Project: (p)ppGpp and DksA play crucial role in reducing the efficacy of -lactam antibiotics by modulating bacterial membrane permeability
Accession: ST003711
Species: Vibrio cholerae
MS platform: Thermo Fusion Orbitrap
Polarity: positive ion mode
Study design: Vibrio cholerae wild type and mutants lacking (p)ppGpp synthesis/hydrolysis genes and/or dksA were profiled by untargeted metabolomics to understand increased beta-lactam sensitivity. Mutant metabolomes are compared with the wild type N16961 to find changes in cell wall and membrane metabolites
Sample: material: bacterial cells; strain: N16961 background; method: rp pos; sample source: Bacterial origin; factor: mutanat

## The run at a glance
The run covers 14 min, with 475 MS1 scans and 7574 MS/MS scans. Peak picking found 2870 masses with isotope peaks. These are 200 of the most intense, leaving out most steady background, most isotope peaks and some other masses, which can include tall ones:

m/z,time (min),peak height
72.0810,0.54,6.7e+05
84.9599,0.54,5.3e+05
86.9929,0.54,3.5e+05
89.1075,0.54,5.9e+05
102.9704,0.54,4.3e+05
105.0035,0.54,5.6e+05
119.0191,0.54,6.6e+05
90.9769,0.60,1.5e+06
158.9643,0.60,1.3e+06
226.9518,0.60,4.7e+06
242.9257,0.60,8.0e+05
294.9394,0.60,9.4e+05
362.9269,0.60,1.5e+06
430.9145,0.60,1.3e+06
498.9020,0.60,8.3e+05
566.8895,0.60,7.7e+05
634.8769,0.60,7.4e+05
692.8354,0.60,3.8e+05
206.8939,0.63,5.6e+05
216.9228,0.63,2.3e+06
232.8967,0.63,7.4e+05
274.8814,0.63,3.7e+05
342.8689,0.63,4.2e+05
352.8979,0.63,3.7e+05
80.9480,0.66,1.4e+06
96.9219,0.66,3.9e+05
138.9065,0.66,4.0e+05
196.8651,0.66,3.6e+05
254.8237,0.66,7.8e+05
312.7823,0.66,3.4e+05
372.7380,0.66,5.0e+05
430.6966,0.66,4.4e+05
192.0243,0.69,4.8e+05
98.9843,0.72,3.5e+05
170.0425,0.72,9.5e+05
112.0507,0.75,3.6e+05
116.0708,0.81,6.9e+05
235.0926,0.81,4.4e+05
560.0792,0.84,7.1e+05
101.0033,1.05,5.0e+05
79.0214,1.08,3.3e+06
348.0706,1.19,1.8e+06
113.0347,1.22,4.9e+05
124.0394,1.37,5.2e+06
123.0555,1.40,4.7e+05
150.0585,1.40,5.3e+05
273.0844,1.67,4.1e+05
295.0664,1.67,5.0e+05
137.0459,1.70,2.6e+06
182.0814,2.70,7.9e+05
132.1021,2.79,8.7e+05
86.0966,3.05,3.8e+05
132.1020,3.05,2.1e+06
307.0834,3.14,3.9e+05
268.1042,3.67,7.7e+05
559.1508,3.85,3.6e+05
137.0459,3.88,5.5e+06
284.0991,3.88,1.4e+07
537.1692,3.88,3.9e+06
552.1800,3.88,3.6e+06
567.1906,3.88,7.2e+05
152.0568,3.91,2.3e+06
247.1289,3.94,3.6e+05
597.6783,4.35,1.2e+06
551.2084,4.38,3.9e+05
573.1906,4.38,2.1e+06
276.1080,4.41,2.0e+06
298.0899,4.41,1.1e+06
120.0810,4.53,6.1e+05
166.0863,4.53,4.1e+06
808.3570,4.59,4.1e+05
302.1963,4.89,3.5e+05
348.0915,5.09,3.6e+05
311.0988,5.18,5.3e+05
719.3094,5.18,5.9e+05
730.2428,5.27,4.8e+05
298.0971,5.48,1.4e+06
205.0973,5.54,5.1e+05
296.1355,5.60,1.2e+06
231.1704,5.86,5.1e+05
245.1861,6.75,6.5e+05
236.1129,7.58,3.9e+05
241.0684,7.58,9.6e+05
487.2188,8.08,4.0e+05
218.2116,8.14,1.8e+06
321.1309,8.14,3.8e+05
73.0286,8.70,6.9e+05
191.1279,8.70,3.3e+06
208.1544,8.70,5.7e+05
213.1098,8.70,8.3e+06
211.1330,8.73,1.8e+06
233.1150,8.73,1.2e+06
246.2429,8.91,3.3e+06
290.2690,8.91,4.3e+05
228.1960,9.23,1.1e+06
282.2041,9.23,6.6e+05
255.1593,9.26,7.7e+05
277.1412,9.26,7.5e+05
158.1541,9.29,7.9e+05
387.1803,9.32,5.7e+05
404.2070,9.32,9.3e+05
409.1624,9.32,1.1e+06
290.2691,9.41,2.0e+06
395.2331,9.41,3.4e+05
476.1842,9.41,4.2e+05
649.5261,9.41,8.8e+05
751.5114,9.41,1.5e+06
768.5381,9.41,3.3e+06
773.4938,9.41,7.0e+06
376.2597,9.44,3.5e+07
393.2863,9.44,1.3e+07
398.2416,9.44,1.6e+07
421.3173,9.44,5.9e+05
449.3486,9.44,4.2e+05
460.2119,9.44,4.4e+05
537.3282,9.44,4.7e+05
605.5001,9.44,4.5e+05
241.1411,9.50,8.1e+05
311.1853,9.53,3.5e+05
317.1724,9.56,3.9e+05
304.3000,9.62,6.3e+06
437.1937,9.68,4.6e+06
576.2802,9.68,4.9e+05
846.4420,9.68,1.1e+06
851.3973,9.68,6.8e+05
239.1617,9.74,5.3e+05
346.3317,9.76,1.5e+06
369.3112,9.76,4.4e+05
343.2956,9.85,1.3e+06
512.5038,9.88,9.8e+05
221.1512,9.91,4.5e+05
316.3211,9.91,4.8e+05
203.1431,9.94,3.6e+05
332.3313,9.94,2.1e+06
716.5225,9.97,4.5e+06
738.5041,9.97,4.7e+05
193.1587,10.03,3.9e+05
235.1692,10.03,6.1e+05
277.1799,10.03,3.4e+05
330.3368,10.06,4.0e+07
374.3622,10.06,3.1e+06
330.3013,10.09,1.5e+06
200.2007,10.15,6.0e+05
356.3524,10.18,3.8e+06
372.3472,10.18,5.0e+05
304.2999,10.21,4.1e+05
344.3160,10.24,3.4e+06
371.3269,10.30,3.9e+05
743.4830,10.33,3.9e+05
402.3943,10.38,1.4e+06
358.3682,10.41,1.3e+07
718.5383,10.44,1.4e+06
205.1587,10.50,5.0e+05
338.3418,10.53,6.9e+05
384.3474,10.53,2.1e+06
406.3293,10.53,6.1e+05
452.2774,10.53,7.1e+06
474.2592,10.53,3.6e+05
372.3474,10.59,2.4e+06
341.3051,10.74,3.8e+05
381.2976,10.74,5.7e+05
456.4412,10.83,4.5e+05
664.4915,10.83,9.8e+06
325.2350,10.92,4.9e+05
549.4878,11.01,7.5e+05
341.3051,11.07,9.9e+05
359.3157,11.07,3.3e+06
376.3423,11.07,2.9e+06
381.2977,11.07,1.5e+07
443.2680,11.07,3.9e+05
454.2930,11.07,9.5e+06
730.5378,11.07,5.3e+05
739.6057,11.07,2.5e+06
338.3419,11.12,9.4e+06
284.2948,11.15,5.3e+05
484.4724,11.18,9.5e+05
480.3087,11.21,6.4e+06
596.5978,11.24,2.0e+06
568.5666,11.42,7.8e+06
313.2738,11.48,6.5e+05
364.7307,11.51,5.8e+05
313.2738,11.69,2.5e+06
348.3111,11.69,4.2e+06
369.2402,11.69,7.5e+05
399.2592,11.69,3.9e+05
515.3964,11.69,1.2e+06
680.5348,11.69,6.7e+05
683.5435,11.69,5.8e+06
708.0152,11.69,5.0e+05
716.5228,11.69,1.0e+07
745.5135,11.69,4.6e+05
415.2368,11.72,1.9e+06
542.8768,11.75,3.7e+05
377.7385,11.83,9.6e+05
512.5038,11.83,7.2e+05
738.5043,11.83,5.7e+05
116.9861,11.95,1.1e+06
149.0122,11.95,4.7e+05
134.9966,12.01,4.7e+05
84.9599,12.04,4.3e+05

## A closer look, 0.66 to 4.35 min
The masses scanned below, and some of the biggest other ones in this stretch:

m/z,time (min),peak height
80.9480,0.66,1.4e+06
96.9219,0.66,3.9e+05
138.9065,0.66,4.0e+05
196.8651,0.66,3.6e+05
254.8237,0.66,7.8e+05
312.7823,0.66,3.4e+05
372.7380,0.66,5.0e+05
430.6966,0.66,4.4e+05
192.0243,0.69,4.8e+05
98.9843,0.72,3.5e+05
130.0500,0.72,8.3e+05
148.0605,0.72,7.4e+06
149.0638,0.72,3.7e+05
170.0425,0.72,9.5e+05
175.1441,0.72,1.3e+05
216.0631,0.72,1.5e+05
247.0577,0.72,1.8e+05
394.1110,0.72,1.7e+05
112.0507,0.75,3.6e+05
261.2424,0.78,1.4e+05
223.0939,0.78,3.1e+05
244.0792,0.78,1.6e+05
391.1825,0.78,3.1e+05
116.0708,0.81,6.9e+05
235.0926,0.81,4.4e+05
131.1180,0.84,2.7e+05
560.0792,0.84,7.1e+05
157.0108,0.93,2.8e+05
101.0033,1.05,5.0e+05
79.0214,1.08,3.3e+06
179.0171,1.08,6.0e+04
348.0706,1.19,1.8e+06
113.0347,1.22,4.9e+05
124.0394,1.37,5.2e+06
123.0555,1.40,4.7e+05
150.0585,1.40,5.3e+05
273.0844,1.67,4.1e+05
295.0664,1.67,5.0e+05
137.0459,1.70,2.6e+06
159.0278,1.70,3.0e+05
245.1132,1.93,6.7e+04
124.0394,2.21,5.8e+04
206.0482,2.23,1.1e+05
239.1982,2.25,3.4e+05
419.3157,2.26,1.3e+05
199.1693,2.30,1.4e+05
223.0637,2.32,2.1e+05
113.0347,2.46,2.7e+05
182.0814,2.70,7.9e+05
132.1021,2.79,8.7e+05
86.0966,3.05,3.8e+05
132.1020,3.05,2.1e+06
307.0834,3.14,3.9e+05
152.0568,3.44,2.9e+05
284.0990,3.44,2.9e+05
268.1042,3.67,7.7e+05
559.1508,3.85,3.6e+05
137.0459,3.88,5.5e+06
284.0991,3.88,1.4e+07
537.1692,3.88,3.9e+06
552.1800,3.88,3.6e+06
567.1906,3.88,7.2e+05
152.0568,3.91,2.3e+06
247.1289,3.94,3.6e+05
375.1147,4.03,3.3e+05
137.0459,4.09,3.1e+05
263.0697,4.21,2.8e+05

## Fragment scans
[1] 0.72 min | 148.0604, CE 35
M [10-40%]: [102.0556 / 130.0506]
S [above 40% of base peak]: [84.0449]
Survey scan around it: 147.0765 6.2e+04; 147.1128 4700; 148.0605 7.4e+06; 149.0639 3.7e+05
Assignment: C5H9NO4, seen as [M+H]+; assigned to glutamic acid, NC(CCC(=O)O)C(=O)O. Confidence 0.94. Class: Carboxylic acids and derivatives.
Fragment ions: 84.0449 C4H6NO+ (loss of CH2O2 + H2O) | 102.0556 C4H8NO2+ (loss of CH2O2) | 130.0506 C5H8NO3+ (loss of H2O)
Chance of each structure for C5H9NO4 [M+H]+: 94% glutamic acid, NC(CCC(=O)O)C(=O)O | 6% something else

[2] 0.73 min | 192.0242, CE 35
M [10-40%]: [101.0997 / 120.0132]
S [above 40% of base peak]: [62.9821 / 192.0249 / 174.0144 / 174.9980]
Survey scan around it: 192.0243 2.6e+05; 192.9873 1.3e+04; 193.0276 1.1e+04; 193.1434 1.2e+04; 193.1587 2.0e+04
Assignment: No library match. No confident formula. Mass differences fit NH3 to 174.9980, H2O to 174.0144, C5H7NO3 to 62.9821.

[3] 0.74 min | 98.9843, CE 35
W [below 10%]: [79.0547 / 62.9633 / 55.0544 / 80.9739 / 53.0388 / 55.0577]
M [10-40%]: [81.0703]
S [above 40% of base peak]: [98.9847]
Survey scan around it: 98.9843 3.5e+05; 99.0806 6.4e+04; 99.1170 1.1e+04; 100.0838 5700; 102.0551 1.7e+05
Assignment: Ion formula probably H4O4P+. May be an in-source fragment.

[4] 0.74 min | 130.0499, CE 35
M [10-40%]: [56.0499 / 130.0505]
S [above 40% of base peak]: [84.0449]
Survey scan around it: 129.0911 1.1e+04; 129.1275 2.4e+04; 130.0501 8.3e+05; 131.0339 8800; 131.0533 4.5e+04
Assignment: Comes out with scan 1, and the two masses fit one molecule, C5H9NO4, as [M+H]+ there and [M+H-H2O]+ here. So this ion is probably C5H8NO3+.
Fragment ions: 56.0499 C3H6N+ (loss of C2H2O3) | 84.0449 C4H6NO+ (loss of CH2O2) | 130.0505 C5H8NO3+ precursor
Chance of each structure for C5H7NO3 [M+H]+: 32% Pyroglutamic acid, O=C1CCC(C(=O)O)N1 | 7% 3-methyl-4-oxoazetidine-2-carboxylic acid, CC1C(=O)NC1C(=O)O | 6% 4-Oxoproline, O=C1CNC(C(=O)O)C1 | 55% something else

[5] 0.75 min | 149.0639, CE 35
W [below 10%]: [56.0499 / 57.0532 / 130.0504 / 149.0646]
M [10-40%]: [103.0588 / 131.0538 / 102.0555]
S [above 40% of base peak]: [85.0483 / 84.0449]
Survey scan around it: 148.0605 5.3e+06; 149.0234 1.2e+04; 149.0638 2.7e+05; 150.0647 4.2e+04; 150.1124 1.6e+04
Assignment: Composition C5H10NO4+; not identified further. The selected precursor is its M+1 isotope peak.

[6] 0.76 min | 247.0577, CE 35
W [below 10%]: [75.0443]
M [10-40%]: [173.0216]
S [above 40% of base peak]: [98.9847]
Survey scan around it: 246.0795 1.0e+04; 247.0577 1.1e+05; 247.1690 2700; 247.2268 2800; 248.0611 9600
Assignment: Likely glycero-3-phospho-(1'-glycerol), O=P(O)(OCC(O)CO)OCC(O)CO (C6H15O8P, [M+H]+). Confidence 0.72.
Fragment ions: 98.9847 H4O4P+ (loss of C6H12O4) | 173.0216 C3H10O6P+ (loss of C3H6O2)
Chance of each structure for C6H15O8P [M+H]+: 72% glycero-3-phospho-(1'-glycerol), O=P(O)(OCC(O)CO)OCC(O)CO | 4% O=P(O)(OCC(O)CO)OC(CO)CO | 24% something else

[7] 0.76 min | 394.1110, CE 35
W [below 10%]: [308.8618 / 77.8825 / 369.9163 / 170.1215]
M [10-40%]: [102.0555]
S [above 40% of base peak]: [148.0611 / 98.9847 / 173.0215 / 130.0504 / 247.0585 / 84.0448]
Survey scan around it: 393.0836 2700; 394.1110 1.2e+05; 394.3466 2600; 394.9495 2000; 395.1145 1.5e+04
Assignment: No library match. Tentative formulas, best first: C11H25NO12P+, score 0.47; C16H21NNaO9+, score 0.45. Small ions: 148.0611 C5H10NO4+, 130.0504 C5H8NO3+, 102.0555 C4H8NO2+, 84.0448 C4H6NO+.

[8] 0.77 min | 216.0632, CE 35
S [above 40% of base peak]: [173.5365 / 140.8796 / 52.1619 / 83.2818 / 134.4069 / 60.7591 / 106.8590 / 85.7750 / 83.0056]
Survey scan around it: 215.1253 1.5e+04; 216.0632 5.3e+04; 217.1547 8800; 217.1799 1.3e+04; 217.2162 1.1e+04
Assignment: Ion formula probably C5H15NO6P+. A better scan would help confirm this. Some main peaks are unassigned, so the spectrum may be mixed.

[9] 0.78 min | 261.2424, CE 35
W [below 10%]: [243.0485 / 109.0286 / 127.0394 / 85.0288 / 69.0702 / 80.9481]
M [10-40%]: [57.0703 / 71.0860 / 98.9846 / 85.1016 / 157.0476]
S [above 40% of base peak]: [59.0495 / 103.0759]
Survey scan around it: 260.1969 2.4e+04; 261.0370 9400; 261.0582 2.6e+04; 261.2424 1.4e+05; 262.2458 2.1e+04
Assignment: [M+H]+ of C15H32O3; a weak lead is 1-[2-(2-methoxyethoxy)ethoxy]decane, CCCCCCCCCCOCCOCCOC or something close to it. Confidence 0.62.
Fragment ions: 57.0703 C4H9+ | 59.0495 C3H7O+ | 71.0860 C5H11+ (loss of C10H22O3) | 85.1016 C6H13+ (loss of C9H20O3) | 103.0759 C5H11O2+ (loss of C10H22O)

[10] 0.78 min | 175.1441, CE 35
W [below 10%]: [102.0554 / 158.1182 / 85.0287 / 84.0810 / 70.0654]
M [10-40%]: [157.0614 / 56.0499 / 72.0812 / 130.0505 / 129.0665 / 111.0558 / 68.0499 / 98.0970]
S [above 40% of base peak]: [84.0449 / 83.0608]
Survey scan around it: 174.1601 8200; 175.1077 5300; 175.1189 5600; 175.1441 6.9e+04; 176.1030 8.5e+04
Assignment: Likely formula C8H18N2O2 ([M+H]+, ion C8H19N2O2+). Confidence 0.83.
Fragment ions: 56.0499 C3H6N+ (loss of C5H13NO2) | 68.0499 C4H6N+ | 70.0654 C4H8N+ (loss of C4H11NO2) | 72.0812 C4H10N+ (loss of C4H9NO2) | 83.0608 C4H7N2+ | 84.0449 C4H6NO+ | 84.0810 C5H10N+ (loss of C3H9NO2) | 85.0287 C4H5O2+ | 98.0970 C6H12N+ (loss of C2H7NO2) | 102.0554 C4H8NO2+ (loss of C4H11N) | 158.1182 C8H16NO2+ (loss of NH3)
Chance of each structure for C8H18N2O2 [M+H]+: 12% CC(O)CC(=O)NCCCCN (in silico) | 10% CC(CC(=O)O)NCCCCN | 78% something else

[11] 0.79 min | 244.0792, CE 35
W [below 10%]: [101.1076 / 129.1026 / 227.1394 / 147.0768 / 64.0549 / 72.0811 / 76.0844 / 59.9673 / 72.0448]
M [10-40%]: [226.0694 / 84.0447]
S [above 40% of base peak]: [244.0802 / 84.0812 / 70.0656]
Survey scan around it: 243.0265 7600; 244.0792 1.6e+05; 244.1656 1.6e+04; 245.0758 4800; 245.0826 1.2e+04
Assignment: Likely formula C8H15NO6 ([M+Na]+, ion C8H15NNaO6+). Confidence 0.92.
Fragment ions: 70.0656 C4H8N+ (loss of C4H7NaO6) | 72.0448 C3H6NO+ (loss of C5H9NaO5) | 72.0811 C4H10N+ (loss of C4H5NaO6) | 84.0447 C4H6NO+ (loss of C4H9NaO5) | 84.0812 C5H10N+ (loss of C3H5NaO6) | 226.0694 C8H13NNaO5+ (loss of H2O) | 244.0802 C8H15NNaO6+ precursor

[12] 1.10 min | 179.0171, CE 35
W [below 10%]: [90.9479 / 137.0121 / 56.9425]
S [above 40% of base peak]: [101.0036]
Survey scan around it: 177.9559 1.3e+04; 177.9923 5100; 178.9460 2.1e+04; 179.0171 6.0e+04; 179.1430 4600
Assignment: Composition C4H12NaO2S2+; not identified further. Another ion of the same compound would help confirm this. Confidence 0.96.
Fragment ions: 101.0036 C2H6NaOS+ (loss of C2H6OS)

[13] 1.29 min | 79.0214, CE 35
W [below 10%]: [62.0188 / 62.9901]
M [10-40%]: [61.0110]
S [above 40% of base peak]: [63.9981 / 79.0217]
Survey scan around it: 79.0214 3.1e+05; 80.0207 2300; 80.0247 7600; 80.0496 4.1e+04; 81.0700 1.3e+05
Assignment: C2H6OS, seen as [M+H]+; assigned to Dimethyl sulfoxide, C[S+](C)[O-]. Confidence 0.90.
Fragment ions: 61.0110 C2H5S+ (loss of H2O) | 79.0217 C2H7OS+ precursor
Chance of each structure for C2H6OS [M+H]+: 90% Dimethyl sulfoxide, C[S+](C)[O-] | 10% something else

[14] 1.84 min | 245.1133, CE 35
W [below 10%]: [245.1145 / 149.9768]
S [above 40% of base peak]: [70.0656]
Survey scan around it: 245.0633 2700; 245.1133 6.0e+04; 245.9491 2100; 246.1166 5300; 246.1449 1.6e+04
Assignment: Likely formula C10H16N2O5 ([M+H]+, ion C10H17N2O5+). Confidence 0.97.
Fragment ions: 70.0656 C4H8N+ (loss of C6H9NO5) | 245.1145 C10H17N2O5+ precursor
Chance of each structure for C10H16N2O5 [M+H]+: 17% Prolylglutamic acid, O=C(O)CCC(NC(=O)C1CCCN1)C(=O)O | 83% something else

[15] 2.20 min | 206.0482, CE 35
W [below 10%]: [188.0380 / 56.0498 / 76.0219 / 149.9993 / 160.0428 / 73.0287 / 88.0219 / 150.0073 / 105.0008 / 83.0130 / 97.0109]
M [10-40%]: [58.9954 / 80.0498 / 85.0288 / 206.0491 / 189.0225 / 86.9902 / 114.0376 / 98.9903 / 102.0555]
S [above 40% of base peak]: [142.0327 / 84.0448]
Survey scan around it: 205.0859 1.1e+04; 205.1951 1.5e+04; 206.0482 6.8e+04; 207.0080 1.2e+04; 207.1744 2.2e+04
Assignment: Likely formula C7H11NO4S ([M+H]+, ion C7H12NO4S+). Confidence 0.90. Class: Carboxylic acids and derivatives.
Fragment ions: 56.0498 C3H6N+ (loss of C4H6O4S) | 58.9954 C2H3S+ (loss of C5H9NO4) | 73.0287 C3H5O2+ (loss of C4H7NO2S) | 76.0219 C2H6NS+ (loss of C5H6O4) | 80.0498 C5H6N+ (loss of C2H6O4S) | 83.0130 C4H3O2+ (loss of C3H9NO2S) | 84.0448 C4H6NO+ (loss of C3H6O3S) | 85.0288 C4H5O2+ (loss of C3H7NO2S) | 86.9902 C3H3OS+ (loss of C4H9NO3) | 88.0219 C3H6NS+ (loss of C4H6O4) | 97.0109 C5H5S+ (loss of C2H7NO4) | 98.9903 C4H3OS+ (loss of C3H9NO3) | 102.0555 C4H8NO2+ (loss of C3H4O2S) | 105.0008 C3H5O2S+ (loss of C4H7NO2) | 114.0376 C5H8NS+ (loss of C2H4O4) | 142.0327 C6H8NOS+ (loss of CH2O2 + H2O) | 160.0428 C6H10NO2S+ (loss of CH2O2) | 188.0380 C7H10NO3S+ (loss of H2O) | 189.0225 C7H9O4S+ (loss of NH3) | 206.0491 C7H12NO4S+ precursor
Chance of each structure for C7H11NO4S [M+H]+: 17% 4-[[(1R)-1-carboxy-2-sulfanylethyl]amino]but-2-enoic acid, O=C(O)C=CCNC(CS)C(=O)O | 13% O=C(O)CCC1NC(C(=O)O)CS1 (in silico) | 4% 4-[(2R)-2-amino-2-carboxyethyl]sulfanylbut-2-enoic acid, NC(CSCC=CC(=O)O)C(=O)O | 66% something else

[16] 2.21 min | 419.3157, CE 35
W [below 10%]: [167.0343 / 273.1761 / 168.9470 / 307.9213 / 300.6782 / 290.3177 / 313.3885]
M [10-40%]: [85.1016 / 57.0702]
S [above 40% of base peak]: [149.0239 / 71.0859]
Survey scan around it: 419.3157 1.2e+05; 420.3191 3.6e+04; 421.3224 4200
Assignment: Ion C26H43O4+; neutral C26H42O4, RDBE 6; structure open.
Fragment ions: 57.0702 C4H9+ | 71.0859 C5H11+ | 85.1016 C6H13+ | 149.0239 C8H5O3+ | 167.0343 C8H7O4+

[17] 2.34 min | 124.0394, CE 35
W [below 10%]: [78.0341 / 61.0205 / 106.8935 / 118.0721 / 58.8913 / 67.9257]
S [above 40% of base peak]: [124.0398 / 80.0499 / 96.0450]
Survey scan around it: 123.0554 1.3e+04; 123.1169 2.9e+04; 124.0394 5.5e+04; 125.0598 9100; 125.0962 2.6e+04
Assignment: Likely nicotinic acid, O=C(O)c1cccnc1 (C6H5NO2, [M+H]+). Confidence 0.71. Class: Pyridines and derivatives.
Fragment ions: 78.0341 C5H4N+ (loss of CH2O2) | 80.0499 C5H6N+ (loss of CO2) | 96.0450 C5H6NO+ (loss of CO) | 124.0398 C6H6NO2+ precursor
Chance of each structure for C6H5NO2 [M+H]+: 71% nicotinic acid, O=C(O)c1cccnc1 | 7% Isonicotinic acid, O=C(O)c1ccncc1 | 3% 1,4-dihydrofuro[3,4-b]pyrrol-6-one, O=C1OCc2cc[nH]c21 | 19% something else

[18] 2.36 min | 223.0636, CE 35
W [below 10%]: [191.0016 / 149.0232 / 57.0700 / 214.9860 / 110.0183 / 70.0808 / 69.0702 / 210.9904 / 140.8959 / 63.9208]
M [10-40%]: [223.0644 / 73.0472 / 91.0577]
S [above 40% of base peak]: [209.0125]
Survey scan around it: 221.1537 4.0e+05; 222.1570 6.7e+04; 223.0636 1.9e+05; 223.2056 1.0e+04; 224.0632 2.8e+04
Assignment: Reads as metal adduct ion. Confidence 0.55.

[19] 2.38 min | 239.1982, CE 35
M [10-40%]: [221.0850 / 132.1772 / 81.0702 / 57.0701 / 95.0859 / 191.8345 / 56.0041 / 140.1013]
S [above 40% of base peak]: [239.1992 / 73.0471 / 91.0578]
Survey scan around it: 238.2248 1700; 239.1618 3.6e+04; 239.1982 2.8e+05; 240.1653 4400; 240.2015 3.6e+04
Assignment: Reads as siloxane background ion. Confidence 0.95.

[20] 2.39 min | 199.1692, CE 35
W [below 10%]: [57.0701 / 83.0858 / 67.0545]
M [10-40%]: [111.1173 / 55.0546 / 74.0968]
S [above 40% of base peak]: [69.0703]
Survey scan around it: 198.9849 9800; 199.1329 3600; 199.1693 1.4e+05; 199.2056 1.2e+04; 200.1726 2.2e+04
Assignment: Likely formula C12H22O2 ([M+H]+, ion C12H23O2+). Confidence 0.88.
Fragment ions: 55.0546 C4H7+ (loss of C8H16O2) | 57.0701 C4H9+ (loss of C8H14O2) | 69.0703 C5H9+ (loss of C7H14O2) | 83.0858 C6H11+ (loss of C6H12O2) | 111.1173 C8H15+ (loss of C4H8O2)

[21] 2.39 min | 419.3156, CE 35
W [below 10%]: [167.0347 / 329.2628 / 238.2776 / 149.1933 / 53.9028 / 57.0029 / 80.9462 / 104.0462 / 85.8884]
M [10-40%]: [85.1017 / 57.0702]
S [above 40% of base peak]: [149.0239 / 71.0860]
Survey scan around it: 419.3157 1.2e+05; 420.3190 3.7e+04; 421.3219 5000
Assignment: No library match. Tentative formulas, best first: C26H43O4+, score 0.84. If right, neutral C26H42O4, [M+H]+. Assuming C26H43O4+: peaks explained: 167.0347 C8H7O4+, 149.0239 C8H5O3+, 85.1017 C6H13+, 71.0860 C5H11+, 57.0702 C4H9+.

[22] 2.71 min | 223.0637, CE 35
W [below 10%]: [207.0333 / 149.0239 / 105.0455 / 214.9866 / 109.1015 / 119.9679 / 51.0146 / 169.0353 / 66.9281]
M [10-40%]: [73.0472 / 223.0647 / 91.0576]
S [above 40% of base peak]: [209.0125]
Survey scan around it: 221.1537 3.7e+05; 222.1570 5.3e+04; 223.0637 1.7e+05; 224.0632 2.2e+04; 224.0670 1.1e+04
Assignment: Reads as metal adduct ion. Confidence 0.55.

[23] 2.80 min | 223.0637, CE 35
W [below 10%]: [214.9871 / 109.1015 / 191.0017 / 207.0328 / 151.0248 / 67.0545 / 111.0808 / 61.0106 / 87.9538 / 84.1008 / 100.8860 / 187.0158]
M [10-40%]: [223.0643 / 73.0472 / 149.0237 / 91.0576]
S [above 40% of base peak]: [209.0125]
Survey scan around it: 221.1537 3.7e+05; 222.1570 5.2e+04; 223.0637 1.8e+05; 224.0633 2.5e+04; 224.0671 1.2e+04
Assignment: Reads as metal adduct ion. Confidence 0.55.

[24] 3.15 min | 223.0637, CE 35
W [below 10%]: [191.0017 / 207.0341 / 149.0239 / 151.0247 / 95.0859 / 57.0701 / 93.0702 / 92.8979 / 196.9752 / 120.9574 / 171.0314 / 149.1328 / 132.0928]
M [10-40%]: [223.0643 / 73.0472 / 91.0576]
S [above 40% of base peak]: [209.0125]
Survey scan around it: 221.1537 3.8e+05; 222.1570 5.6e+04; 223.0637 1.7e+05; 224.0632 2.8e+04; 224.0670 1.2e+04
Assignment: Reads as metal adduct ion. Confidence 0.55.

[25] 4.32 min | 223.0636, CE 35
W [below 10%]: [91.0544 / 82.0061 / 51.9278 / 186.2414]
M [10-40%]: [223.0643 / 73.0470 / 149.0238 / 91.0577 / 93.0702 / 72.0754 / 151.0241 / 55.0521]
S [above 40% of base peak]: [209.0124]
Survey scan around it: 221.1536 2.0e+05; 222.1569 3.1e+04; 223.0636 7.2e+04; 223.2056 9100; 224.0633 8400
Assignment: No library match. No confident formula. Small ions: 93.0702 C7H9+, 91.0544 C7H7+.

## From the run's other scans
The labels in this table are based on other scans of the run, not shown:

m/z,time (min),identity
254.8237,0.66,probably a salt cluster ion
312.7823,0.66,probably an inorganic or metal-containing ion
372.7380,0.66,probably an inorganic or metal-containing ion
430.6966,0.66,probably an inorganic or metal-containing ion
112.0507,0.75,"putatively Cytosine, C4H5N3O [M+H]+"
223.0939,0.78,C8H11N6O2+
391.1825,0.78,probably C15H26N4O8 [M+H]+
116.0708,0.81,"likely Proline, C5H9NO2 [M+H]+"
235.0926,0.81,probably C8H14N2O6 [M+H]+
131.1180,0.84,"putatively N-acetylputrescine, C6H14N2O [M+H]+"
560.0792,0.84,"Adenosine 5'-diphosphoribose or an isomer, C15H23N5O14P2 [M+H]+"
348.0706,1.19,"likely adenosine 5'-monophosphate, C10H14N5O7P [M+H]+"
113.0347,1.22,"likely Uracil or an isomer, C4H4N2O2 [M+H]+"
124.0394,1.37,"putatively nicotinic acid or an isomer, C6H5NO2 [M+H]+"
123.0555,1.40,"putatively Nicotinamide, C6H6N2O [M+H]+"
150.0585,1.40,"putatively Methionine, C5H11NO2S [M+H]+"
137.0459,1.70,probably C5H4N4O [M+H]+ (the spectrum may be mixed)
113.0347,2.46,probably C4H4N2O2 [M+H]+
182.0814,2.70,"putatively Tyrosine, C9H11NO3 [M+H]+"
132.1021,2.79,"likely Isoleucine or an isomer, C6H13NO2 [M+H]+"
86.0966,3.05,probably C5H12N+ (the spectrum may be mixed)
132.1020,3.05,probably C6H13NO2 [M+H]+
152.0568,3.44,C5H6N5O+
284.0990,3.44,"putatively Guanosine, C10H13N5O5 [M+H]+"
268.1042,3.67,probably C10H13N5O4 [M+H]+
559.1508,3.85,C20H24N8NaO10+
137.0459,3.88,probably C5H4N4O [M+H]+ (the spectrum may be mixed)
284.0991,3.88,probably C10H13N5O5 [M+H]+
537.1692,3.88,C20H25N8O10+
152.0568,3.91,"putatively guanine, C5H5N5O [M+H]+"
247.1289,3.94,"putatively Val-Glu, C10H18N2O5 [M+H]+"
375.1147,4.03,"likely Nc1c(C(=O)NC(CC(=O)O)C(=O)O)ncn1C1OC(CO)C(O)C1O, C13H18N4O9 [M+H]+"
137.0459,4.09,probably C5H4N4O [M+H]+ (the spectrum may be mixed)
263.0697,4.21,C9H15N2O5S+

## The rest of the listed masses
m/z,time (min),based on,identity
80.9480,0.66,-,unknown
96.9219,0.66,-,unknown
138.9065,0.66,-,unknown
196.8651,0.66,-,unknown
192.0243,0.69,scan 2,unknown
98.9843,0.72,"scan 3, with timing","H4O4P+, probably an in-source fragment of the molecule that gives 247.0577 (likely glycero-3-phospho-(1'-glycerol))"
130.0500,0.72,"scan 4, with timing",probably [M+H-H2O]+ of the molecule that gives 148.0605 (glutamic acid)
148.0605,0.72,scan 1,"glutamic acid, C5H9NO4 [M+H]+"
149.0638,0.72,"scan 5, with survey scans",probably an isotope peak of 148.0605
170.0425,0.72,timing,probably [M+Na]+ of the molecule that gives 148.0605 (glutamic acid)
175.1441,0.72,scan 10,probably C8H18N2O2 [M+H]+
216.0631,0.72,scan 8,tentatively C5H15NO6P+ (the spectrum may be mixed)
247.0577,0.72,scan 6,"likely glycero-3-phospho-(1'-glycerol), C6H15O8P [M+H]+"
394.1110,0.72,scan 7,unknown
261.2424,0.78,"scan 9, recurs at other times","tentatively 1-[2-(2-methoxyethoxy)ethoxy]decane or an isomer, C15H32O3 [M+H]+, usually a lab contaminant (perhaps background, or a peak's tail)"
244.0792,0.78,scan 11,probably C8H15NO6 [M+Na]+
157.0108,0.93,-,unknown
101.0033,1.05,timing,"probably [M+Na]+ of the molecule that gives 79.0214 (Dimethyl sulfoxide), usually a lab contaminant"
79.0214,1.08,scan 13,"Dimethyl sulfoxide, C2H6OS [M+H]+, usually a lab contaminant"
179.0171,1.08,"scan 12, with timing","probably [2M+Na]+ of the molecule that gives 79.0214 (Dimethyl sulfoxide), usually a lab contaminant"
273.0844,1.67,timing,probably [2M+H]+ of the molecule that gives 137.0459 (C5H4N4O)
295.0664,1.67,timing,probably [2M+Na]+ of the molecule that gives 137.0459 (C5H4N4O)
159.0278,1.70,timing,probably [M+Na]+ of the molecule that gives 137.0459 (C5H4N4O)
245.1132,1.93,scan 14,probably C10H16N2O5 [M+H]+
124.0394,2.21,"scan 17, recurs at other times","likely nicotinic acid, C6H5NO2 [M+H]+ (perhaps background, or a peak's tail)"
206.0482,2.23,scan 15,probably C7H11NO4S [M+H]+
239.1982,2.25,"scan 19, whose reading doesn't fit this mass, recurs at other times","unknown (perhaps background, or a peak's tail)"
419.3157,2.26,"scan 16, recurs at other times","C26H43O4+ (perhaps background, or a peak's tail)"
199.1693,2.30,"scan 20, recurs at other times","probably C12H22O2 [M+H]+ (perhaps background, or a peak's tail)"
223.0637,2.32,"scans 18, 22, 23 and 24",probably a metal adduct ion
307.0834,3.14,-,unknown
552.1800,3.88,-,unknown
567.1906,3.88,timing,probably [2M+H]+ of the molecule that gives 284.0991 (C10H13N5O5)

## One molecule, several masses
- At 0.72 min, 3 masses probably come from one molecule, glutamic acid (C5H9NO4): 148.0605 [M+H]+, 170.0425 [M+Na]+ and 130.0500 [M+H-H2O]+.
- At 0.72 min, 2 masses probably come from one molecule, likely glycero-3-phospho-(1'-glycerol) (C6H15O8P): 247.0577 [M+H]+ and 98.9843 fragment.
- At 1.08 min, 3 masses probably come from one molecule, Dimethyl sulfoxide (C2H6OS), usually a lab contaminant: 79.0214 [M+H]+, 101.0033 [M+Na]+ and 179.0171 [2M+Na]+.
- At 1.70 min, 4 masses probably come from one molecule, C5H4N4O: 137.0459 [M+H]+, 159.0278 [M+Na]+, 273.0844 [2M+H]+ and 295.0664 [2M+Na]+.
- At 3.88 min, 2 masses probably come from one molecule, C10H13N5O5: 284.0991 [M+H]+ and 567.1906 [2M+H]+.